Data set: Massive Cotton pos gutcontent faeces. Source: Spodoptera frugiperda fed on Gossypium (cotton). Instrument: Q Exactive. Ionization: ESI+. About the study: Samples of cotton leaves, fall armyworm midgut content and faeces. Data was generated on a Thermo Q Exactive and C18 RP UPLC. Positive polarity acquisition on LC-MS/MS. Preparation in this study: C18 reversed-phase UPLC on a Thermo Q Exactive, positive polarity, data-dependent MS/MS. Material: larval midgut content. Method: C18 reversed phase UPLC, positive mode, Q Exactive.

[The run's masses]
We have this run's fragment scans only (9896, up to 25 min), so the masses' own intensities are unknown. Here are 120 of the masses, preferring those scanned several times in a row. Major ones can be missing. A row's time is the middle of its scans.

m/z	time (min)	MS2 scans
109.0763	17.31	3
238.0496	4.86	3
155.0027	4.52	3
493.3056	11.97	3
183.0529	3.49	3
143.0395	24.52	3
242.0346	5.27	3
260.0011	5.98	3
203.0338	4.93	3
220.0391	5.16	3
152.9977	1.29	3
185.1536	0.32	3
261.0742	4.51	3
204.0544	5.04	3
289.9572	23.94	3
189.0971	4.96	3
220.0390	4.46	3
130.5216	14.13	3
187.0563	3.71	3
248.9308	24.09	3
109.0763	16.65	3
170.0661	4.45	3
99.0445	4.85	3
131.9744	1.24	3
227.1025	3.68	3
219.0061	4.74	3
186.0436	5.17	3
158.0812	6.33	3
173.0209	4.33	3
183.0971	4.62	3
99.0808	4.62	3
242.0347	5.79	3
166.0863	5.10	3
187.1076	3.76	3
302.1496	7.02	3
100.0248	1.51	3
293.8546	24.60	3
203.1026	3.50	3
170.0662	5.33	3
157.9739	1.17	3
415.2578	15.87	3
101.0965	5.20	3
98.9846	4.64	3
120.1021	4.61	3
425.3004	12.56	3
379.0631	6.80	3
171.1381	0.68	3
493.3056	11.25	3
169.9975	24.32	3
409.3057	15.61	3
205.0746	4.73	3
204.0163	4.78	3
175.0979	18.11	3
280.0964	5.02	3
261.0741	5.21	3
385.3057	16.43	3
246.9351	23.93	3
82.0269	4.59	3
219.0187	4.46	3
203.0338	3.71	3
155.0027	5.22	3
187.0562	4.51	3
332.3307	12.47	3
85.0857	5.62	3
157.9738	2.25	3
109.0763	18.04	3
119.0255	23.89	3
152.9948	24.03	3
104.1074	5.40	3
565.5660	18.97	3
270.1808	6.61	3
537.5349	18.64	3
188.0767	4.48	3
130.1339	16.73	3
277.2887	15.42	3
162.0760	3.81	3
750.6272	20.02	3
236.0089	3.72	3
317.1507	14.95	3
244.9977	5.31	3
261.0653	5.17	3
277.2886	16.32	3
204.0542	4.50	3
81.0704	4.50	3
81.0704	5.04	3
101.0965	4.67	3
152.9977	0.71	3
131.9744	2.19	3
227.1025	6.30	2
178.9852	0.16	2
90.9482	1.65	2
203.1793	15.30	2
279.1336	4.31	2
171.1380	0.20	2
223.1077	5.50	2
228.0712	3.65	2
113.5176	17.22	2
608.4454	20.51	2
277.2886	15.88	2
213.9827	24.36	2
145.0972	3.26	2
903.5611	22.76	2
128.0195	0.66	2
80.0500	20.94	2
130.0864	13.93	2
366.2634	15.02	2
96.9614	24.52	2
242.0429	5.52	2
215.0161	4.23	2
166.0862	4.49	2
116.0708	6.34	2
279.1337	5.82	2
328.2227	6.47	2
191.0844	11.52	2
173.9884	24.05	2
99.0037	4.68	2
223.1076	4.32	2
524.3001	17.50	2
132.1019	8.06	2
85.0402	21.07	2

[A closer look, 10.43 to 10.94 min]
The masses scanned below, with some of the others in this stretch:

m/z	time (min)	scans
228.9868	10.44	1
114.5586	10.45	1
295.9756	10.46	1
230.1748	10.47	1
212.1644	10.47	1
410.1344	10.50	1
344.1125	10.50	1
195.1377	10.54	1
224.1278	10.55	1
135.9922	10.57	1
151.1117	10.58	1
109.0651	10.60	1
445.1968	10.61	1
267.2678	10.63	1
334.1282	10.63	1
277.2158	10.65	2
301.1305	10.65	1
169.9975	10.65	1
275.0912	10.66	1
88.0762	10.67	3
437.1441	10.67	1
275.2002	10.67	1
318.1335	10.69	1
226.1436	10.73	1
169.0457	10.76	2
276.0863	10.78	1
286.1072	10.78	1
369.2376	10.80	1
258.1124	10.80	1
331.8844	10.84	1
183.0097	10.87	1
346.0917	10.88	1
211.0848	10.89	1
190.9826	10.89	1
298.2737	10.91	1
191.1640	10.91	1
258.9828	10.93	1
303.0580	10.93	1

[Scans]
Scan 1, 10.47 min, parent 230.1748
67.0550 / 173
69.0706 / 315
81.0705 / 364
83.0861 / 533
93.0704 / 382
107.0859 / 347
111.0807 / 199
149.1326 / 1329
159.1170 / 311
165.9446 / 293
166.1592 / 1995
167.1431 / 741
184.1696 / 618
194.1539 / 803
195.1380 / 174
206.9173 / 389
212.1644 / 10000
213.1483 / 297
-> Likely formula C12H23NO3 ([M+H]+, ion C12H24NO3+). Confidence 0.98. Likely class: Fatty Acyls.
Ranked candidates for C12H23NO3 [M+H]+:
  21% 12-amino-12-oxododecanoic acid, NC(=O)CCCCCCCCCCC(=O)O (in silico)
  79% none of these
Assigned peaks:
  m/z 83.0861 C6H11+
  m/z 149.1326 C11H17+
  m/z 166.1592 C11H20N+ (CH2O2 + H2O lost)
  m/z 167.1431 C11H19O+ (CH5NO2 lost)
  m/z 184.1696 C11H22NO+ (CH2O2 lost)
  m/z 194.1539 C12H20NO+ (2 H2O lost)
  m/z 212.1644 C12H22NO2+ (H2O lost)

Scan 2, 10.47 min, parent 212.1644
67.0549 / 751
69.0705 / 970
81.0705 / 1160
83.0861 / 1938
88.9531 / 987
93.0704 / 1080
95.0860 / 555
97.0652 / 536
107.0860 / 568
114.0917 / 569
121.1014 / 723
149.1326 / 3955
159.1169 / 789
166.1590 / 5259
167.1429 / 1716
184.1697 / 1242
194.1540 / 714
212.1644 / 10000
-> Comes out with scan 1, and together they fit one molecule, C12H23NO3, as [M+H]+ there and [M+H-H2O]+ here. That would make the ion C12H22NO2+.
Assigned peaks:
  m/z 67.0549 C5H7+
  m/z 69.0705 C5H9+
  m/z 81.0705 C6H9+
  m/z 83.0861 C6H11+
  m/z 93.0704 C7H9+
  m/z 95.0860 C7H11+
  m/z 97.0652 C6H9O+
  m/z 107.0860 C8H11+
  m/z 114.0917 C6H12NO+ (C6H10O lost)
  m/z 121.1014 C9H13+ (C3H9NO2 lost)
  m/z 149.1326 C11H17+ (CH5NO2 lost)
  m/z 159.1169 C12H15+ (2 H2O + NH3 lost)
  m/z 166.1590 C11H20N+ (CH2O2 lost)
  m/z 167.1429 C11H19O+ (CH3NO lost)
  m/z 184.1697 C11H22NO+ (CO lost)
  m/z 194.1540 C12H20NO+ (H2O lost)
  m/z 212.1644 precursor

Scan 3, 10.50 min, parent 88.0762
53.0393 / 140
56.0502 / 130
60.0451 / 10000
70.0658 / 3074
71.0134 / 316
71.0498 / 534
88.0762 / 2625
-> Likely formula C4H9NO ([M+H]+, ion C4H10NO+). Confidence 0.90.
Ranked candidates for C4H9NO [M+H]+:
  43% N-ethylacetamide, CCNC(C)=O
  6% 3-methylazetidin-2-ol, CC1CNC1O
  6% 1-methylazetidin-2-ol, CN1CCC1O
  4% 2-methylazetidin-2-ol, CC1(O)CCN1
  41% none of these
Assigned peaks:
  m/z 60.0451 C2H6NO+ (C2H4 lost)
  m/z 70.0658 C4H8N+ (H2O lost)
  m/z 71.0498 C4H7O+ (NH3 lost)
  m/z 88.0762 precursor

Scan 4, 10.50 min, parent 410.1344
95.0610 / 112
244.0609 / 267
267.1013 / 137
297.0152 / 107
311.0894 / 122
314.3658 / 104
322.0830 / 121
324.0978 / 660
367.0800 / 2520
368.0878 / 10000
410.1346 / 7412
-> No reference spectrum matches. Ranked ion formulas (unconfirmed): C21H20N3O6+, score 0.82. If right, neutral C21H19N3O6, [M+H]+. If C21H20N3O6+: fragments: 368.0878 C18H14N3O6+, 324.0978 C17H14N3O4+. Mass differences fit C3H6 to 368.0878.

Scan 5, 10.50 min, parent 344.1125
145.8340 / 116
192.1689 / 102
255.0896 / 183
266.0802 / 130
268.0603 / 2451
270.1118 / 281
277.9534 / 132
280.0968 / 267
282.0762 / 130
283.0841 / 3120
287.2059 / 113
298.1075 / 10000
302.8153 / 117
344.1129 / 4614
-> Likely formula C18H17NO6 ([M+H]+, ion C18H18NO6+). Confidence 0.99.
Assigned peaks:
  m/z 268.0603 C15H10NO4+ (C3H8O2 lost)
  m/z 283.0841 C16H13NO4+•
  m/z 298.1075 C17H16NO4+ (CH2O2 lost)
  m/z 344.1129 precursor

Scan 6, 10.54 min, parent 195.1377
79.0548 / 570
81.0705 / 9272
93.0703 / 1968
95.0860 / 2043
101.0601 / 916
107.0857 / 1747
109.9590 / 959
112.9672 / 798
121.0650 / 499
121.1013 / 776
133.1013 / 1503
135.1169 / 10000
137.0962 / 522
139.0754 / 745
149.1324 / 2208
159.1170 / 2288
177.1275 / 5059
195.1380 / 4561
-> Likely formula C12H18O2 ([M+H]+, ion C12H19O2+). Confidence 0.95.
Assigned peaks:
  m/z 79.0548 C6H7+
  m/z 81.0705 C6H9+
  m/z 93.0703 C7H9+
  m/z 95.0860 C7H11+
  m/z 101.0601 C5H9O2+ (C7H10 lost)
  m/z 107.0857 C8H11+ (C4H8O2 lost)
  m/z 121.0650 C8H9O+ (C4H10O lost)
  m/z 121.1013 C9H13+ (C3H6O2 lost)
  m/z 133.1013 C10H13+ (C2H6O2 lost)
  m/z 135.1169 C10H15+ (C2H4O2 lost)
  m/z 137.0962 C9H13O+ (C3H6O lost)
  m/z 139.0754 C8H11O2+ (C4H8 lost)
  m/z 149.1324 C11H17+ (CH2O2 lost)
  m/z 159.1170 C12H15+ (2 H2O lost)
  m/z 177.1275 C12H17O+ (H2O lost)
  m/z 195.1380 precursor

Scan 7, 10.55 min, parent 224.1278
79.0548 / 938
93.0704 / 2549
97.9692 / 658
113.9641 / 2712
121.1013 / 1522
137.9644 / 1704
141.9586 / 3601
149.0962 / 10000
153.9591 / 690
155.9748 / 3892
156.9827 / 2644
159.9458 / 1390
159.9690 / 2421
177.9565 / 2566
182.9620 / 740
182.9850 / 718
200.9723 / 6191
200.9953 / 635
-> Composition C12H18NO3+; not identified further. Much of the strong signal is not assigned to this ion.

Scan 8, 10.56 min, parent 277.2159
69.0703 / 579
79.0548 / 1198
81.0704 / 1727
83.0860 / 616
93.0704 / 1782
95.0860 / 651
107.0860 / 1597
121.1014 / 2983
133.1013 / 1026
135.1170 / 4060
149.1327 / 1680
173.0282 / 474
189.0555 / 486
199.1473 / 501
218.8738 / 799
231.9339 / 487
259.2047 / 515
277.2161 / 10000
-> Composition C18H29O2+; not identified further. Confidence 1.00.
Assigned peaks:
  m/z 69.0703 C5H9+
  m/z 79.0548 C6H7+
  m/z 81.0704 C6H9+
  m/z 83.0860 C6H11+
  m/z 93.0704 C7H9+
  m/z 95.0860 C7H11+
  m/z 107.0860 C8H11+
  m/z 121.1014 C9H13+
  m/z 133.1013 C10H13+
  m/z 135.1170 C10H15+
  m/z 149.1327 C11H17+
  m/z 277.2161 precursor

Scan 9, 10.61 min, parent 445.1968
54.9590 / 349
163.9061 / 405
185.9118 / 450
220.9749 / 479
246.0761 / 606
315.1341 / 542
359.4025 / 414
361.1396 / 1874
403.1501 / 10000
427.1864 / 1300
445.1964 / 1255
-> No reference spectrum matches. Ranked ion formulas (unconfirmed): C23H29N2O7+, score 0.85. If right, neutral C23H28N2O7, [M+H]+. If C23H29N2O7+: peaks explained: 427.1864 C23H27N2O6+, 403.1501 C20H23N2O7+, 361.1396 C18H21N2O6+, 315.1341 C17H19N2O4+, 246.0761 C13H12NO4+. Mass differences fit H2O to 427.1864, C3H6 to 403.1501.

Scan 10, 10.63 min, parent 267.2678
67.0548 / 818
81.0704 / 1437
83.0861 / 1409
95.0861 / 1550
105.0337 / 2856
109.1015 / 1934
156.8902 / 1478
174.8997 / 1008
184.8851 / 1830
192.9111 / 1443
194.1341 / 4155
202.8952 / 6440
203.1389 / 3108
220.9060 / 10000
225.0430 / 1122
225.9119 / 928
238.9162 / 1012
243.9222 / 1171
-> Best ion formula, uncertain: C18H35O+. This spectrum alone may not be enough to confirm it. Much of the strong signal is not assigned to this ion.

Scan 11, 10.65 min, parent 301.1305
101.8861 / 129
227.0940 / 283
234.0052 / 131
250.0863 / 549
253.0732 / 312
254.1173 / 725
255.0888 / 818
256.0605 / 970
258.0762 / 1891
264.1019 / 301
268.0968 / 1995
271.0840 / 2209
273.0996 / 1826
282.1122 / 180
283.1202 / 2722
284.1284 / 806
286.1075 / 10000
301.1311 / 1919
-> Likely formula C15H16N4O3 ([M+H]+, ion C15H17N4O3+). Confidence 0.72.
Assigned peaks:
  m/z 255.0888 C13H11N4O2+ (C2H6O lost)
  m/z 258.0762 C12H10N4O3+•
  m/z 268.0968 C14H12N4O2+•
  m/z 271.0840 C13H11N4O3+ (C2H6 lost)
  m/z 273.0996 C13H13N4O3+ (C2H4 lost)
  m/z 283.1202 C15H15N4O2+ (H2O lost)
  m/z 286.1075 C14H14N4O3+•
  m/z 301.1311 precursor

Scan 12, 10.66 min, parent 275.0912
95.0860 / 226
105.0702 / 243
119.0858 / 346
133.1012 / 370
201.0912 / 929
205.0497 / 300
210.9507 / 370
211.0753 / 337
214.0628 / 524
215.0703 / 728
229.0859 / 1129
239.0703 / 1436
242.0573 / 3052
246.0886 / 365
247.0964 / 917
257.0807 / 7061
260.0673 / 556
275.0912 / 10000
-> Composition C15H15O5+; not identified further. A better scan would help confirm this. Confidence 0.94.
Assigned peaks:
  m/z 119.0858 C9H11+
  m/z 201.0912 C13H13O2+ (C2H2O3 lost)
  m/z 205.0497 C11H9O4+ (C4H6O lost)
  m/z 211.0753 C14H11O2+ (CH2O2 + H2O lost)
  m/z 215.0703 C13H11O3+ (C2H4O2 lost)
  m/z 229.0859 C14H13O3+ (CH2O2 lost)
  m/z 239.0703 C15H11O3+ (2 H2O lost)
  m/z 242.0573 C14H10O4+•
  m/z 247.0964 C14H15O4+ (CO lost)
  m/z 257.0807 C15H13O4+ (H2O lost)
  m/z 275.0912 precursor

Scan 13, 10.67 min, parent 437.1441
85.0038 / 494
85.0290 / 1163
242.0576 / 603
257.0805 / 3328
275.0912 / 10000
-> Likely formula C21H24O10 ([M+H]+, ion C21H25O10+). Confidence 0.77.
Ranked candidates for C21H24O10 [M+H]+:
  34% Phloridzin, O=C(CCc1ccc(O)cc1)c1c(O)cc(O)cc1OC1OC(CO)C(O)C(O)C1O
  66% none of these
Assigned peaks:
  m/z 85.0290 C4H5O2+
  m/z 257.0805 C15H13O4+
  m/z 275.0912 C15H15O5+

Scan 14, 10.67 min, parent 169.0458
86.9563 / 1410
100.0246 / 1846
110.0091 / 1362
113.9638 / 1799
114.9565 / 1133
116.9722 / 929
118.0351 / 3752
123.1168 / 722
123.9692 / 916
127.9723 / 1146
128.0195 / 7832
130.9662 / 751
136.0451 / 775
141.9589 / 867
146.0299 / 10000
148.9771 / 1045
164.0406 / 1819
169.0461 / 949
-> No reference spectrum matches. No confident formula.

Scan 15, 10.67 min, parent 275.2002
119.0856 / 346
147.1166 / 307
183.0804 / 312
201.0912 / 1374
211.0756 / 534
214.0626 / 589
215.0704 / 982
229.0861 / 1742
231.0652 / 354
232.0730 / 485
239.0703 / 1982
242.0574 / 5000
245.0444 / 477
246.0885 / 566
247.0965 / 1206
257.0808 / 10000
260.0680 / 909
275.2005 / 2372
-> Best ion formula, uncertain: C18H27O2+. Much of the strong signal is not assigned to this ion.

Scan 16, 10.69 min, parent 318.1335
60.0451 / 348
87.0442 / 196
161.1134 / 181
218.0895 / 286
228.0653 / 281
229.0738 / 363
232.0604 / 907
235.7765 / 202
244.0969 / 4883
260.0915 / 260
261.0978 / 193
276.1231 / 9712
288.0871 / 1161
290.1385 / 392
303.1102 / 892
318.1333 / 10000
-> Best ion formula, uncertain: C17H20NO5+. Confidence 0.58.
Assigned peaks:
  m/z 232.0604 C12H10NO4+ (C5H10O lost)
  m/z 244.0969 C14H14NO3+ (C3H6O2 lost)
  m/z 276.1231 C15H18NO4+ (C2H2O lost)
  m/z 288.0871 C15H14NO5+ (C2H6 lost)
  m/z 290.1385 C16H20NO4+ (CO lost)
  m/z 318.1333 precursor

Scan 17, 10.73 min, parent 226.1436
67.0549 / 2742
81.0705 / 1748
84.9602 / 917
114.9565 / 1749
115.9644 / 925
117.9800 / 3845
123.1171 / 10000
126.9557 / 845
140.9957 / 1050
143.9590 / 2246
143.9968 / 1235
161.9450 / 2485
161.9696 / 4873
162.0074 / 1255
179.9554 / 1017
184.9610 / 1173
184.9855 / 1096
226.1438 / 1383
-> Best ion formula, uncertain: C12H20NO3+. Much of the strong signal is not assigned to this ion.

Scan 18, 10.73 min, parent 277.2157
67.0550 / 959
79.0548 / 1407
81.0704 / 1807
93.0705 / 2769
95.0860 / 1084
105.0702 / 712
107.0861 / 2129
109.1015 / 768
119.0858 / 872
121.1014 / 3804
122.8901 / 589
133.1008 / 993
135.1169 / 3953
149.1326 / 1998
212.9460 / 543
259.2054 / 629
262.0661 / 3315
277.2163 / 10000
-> Composition C18H29O2+; not identified further. Confidence 1.00.
Assigned peaks:
  m/z 67.0550 C5H7+
  m/z 79.0548 C6H7+
  m/z 81.0704 C6H9+
  m/z 93.0705 C7H9+
  m/z 95.0860 C7H11+
  m/z 105.0702 C8H9+
  m/z 107.0861 C8H11+
  m/z 109.1015 C8H13+
  m/z 119.0858 C9H11+
  m/z 121.1014 C9H13+
  m/z 133.1008 C10H13+
  m/z 135.1169 C10H15+
  m/z 149.1326 C11H17+
  m/z 259.2054 C18H27O+ (H2O lost)
  m/z 277.2163 precursor

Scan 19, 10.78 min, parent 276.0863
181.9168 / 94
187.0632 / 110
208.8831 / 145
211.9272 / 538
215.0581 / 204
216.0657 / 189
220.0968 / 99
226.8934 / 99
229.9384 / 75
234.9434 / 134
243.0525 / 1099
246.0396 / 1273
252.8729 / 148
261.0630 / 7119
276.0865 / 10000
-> Likely formula C14H13NO5 ([M+H]+, ion C14H14NO5+). Confidence 0.96.
Assigned peaks:
  m/z 243.0525 C13H9NO4+•
  m/z 246.0396 C12H8NO5+ (C2H6 lost)
  m/z 261.0630 C13H11NO5+•
  m/z 276.0865 precursor

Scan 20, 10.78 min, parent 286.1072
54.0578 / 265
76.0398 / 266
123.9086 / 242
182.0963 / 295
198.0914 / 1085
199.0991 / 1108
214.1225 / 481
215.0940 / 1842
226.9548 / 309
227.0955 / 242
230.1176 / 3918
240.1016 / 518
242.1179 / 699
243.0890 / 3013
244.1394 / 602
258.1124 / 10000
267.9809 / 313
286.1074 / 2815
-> Likely formula C16H15NO4 ([M+H]+, ion C16H16NO4+). Confidence 0.87.
Ranked candidates for C16H15NO4 [M+H]+:
  13% Carbazomycin F, COc1ccc2[nH]c3c(C=O)c(C)c(OC)c(O)c3c2c1
  87% none of these
Assigned peaks:
  m/z 198.0914 C13H12NO+ (C3H4O3 lost)
  m/z 199.0991 C13H13NO+•
  m/z 214.1225 C14H16NO+ (C2O3 lost)
  m/z 215.0940 C13H13NO2+•
  m/z 230.1176 C14H16NO2+ (C2O2 lost)
  m/z 240.1016 C15H14NO2+ (CH2O2 lost)
  m/z 242.1179 C15H16NO2+ (CO2 lost)
  m/z 243.0890 C14H13NO3+•
  m/z 258.1124 C15H16NO3+ (CO lost)
  m/z 286.1074 precursor

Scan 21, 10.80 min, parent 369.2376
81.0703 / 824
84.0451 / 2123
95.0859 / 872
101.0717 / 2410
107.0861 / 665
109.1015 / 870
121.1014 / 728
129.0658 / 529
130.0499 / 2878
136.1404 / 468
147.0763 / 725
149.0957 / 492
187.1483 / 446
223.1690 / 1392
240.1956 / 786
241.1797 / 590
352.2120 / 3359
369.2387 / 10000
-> Composition C19H33N2O5+; not identified further. Confidence 0.94.
Assigned peaks:
  m/z 81.0703 C6H9+
  m/z 84.0451 C4H6NO+
  m/z 95.0859 C7H11+
  m/z 101.0717 C4H9N2O+
  m/z 107.0861 C8H11+
  m/z 109.1015 C8H13+
  m/z 121.1014 C9H13+
  m/z 129.0658 C5H9N2O2+
  m/z 130.0499 C5H8NO3+
  m/z 147.0763 C5H11N2O3+
  m/z 149.0957 C10H13O+
  m/z 187.1483 C14H19+
  m/z 223.1690 C14H23O2+
  m/z 240.1956 C14H26NO2+
  m/z 241.1797 C14H25O3+
  m/z 352.2120 C19H30NO5+ (NH3 lost)
  m/z 369.2387 precursor

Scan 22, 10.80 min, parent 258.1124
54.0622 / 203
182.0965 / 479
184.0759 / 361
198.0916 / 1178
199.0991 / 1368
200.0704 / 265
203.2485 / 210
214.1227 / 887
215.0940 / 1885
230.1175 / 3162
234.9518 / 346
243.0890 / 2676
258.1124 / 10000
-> Composition C15H16NO3+; not identified further. Confidence 1.00.
Assigned peaks:
  m/z 182.0965 C13H12N+ (C2H4O3 lost)
  m/z 184.0759 C12H10NO+ (C3H6O2 lost)
  m/z 198.0916 C13H12NO+ (C2H4O2 lost)
  m/z 199.0991 C13H13NO+•
  m/z 200.0704 C12H10NO2+ (C3H6O lost)
  m/z 214.1227 C14H16NO+ (CO2 lost)
  m/z 215.0940 C13H13NO2+•
  m/z 230.1175 C14H16NO2+ (CO lost)
  m/z 243.0890 C14H13NO3+•
  m/z 258.1124 precursor

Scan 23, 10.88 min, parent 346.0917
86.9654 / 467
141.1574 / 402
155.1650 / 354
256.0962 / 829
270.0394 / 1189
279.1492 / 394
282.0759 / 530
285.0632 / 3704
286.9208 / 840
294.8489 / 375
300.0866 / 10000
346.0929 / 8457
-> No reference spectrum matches. Ranked ion formulas (unconfirmed): C17H16NO7+, score 0.92. If right, neutral C17H15NO7, [M+H]+. If C17H16NO7+: assigned product ions: 300.0866 C16H14NO5+, 282.0759 C16H12NO4+, 270.0394 C14H8NO5+. Mass differences fit CH2O2 to 300.0866.

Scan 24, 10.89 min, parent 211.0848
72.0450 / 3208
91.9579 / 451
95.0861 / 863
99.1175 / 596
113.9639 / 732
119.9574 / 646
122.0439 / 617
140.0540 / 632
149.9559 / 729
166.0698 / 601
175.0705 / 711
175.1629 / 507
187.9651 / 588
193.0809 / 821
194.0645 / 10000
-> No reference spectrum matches. No confident formula. Low-mass fragments fit 95.0861 C7H11+, 72.0450 C3H6NO+.

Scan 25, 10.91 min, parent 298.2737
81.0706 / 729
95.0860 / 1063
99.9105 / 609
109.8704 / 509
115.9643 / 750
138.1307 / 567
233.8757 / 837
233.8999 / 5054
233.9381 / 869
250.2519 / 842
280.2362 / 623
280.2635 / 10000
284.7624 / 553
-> Likely formula C18H35NO2 ([M+H]+, ion C18H36NO2+). Confidence 0.82.
Assigned peaks:
  m/z 81.0706 C6H9+
  m/z 95.0860 C7H11+
  m/z 280.2635 C18H34NO+ (H2O lost)

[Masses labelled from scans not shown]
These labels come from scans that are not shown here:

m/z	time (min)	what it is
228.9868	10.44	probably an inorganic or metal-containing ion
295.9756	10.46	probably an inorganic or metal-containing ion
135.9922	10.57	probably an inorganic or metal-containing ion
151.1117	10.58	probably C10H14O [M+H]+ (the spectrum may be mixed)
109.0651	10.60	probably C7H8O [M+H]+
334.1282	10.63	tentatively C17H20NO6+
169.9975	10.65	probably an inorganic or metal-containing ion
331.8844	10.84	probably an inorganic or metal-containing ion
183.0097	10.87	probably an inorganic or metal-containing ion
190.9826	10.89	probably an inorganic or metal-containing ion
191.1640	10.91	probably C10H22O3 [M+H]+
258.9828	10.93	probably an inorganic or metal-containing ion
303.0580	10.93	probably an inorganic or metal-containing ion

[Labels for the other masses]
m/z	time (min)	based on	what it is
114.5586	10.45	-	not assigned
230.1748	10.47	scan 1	probably C12H23NO3 [M+H]+
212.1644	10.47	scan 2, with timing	probably [M+NH4]+ of the molecule that gives 195.1377 (C12H18O2)
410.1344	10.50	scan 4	not assigned
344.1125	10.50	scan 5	probably C18H17NO6 [M+H]+
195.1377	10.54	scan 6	probably C12H18O2 [M+H]+
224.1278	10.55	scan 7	probably C12H18NO3+ (the spectrum may be mixed)
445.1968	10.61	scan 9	not assigned
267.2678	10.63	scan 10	tentatively C18H35O+ (the spectrum may be mixed)
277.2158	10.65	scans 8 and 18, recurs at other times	C18H29O2+ (perhaps background, or a peak's tail)
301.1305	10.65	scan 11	probably C15H16N4O3 [M+H]+
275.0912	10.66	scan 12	probably C15H15O5+
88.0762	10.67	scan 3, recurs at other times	probably C4H9NO [M+H]+ (perhaps background, or a peak's tail)
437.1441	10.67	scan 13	probably C21H24O10 [M+H]+
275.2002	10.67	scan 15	tentatively C18H27O2+ (the spectrum may be mixed)
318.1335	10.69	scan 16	tentatively C17H20NO5+
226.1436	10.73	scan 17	tentatively C12H20NO3+ (the spectrum may be mixed)
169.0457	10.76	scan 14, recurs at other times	not assigned (perhaps background, or a peak's tail)
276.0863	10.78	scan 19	probably C14H13NO5 [M+H]+
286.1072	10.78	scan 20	probably C16H15NO4 [M+H]+
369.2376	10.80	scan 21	C19H33N2O5+
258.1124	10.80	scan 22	C15H16NO3+
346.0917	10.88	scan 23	not assigned
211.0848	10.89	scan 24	not assigned
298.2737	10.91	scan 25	probably C18H35NO2 [M+H]+

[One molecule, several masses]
- At 10.54 min, 2 masses probably come from one molecule, C12H18O2: 195.1377 [M+H]+ and 212.1644 [M+NH4]+.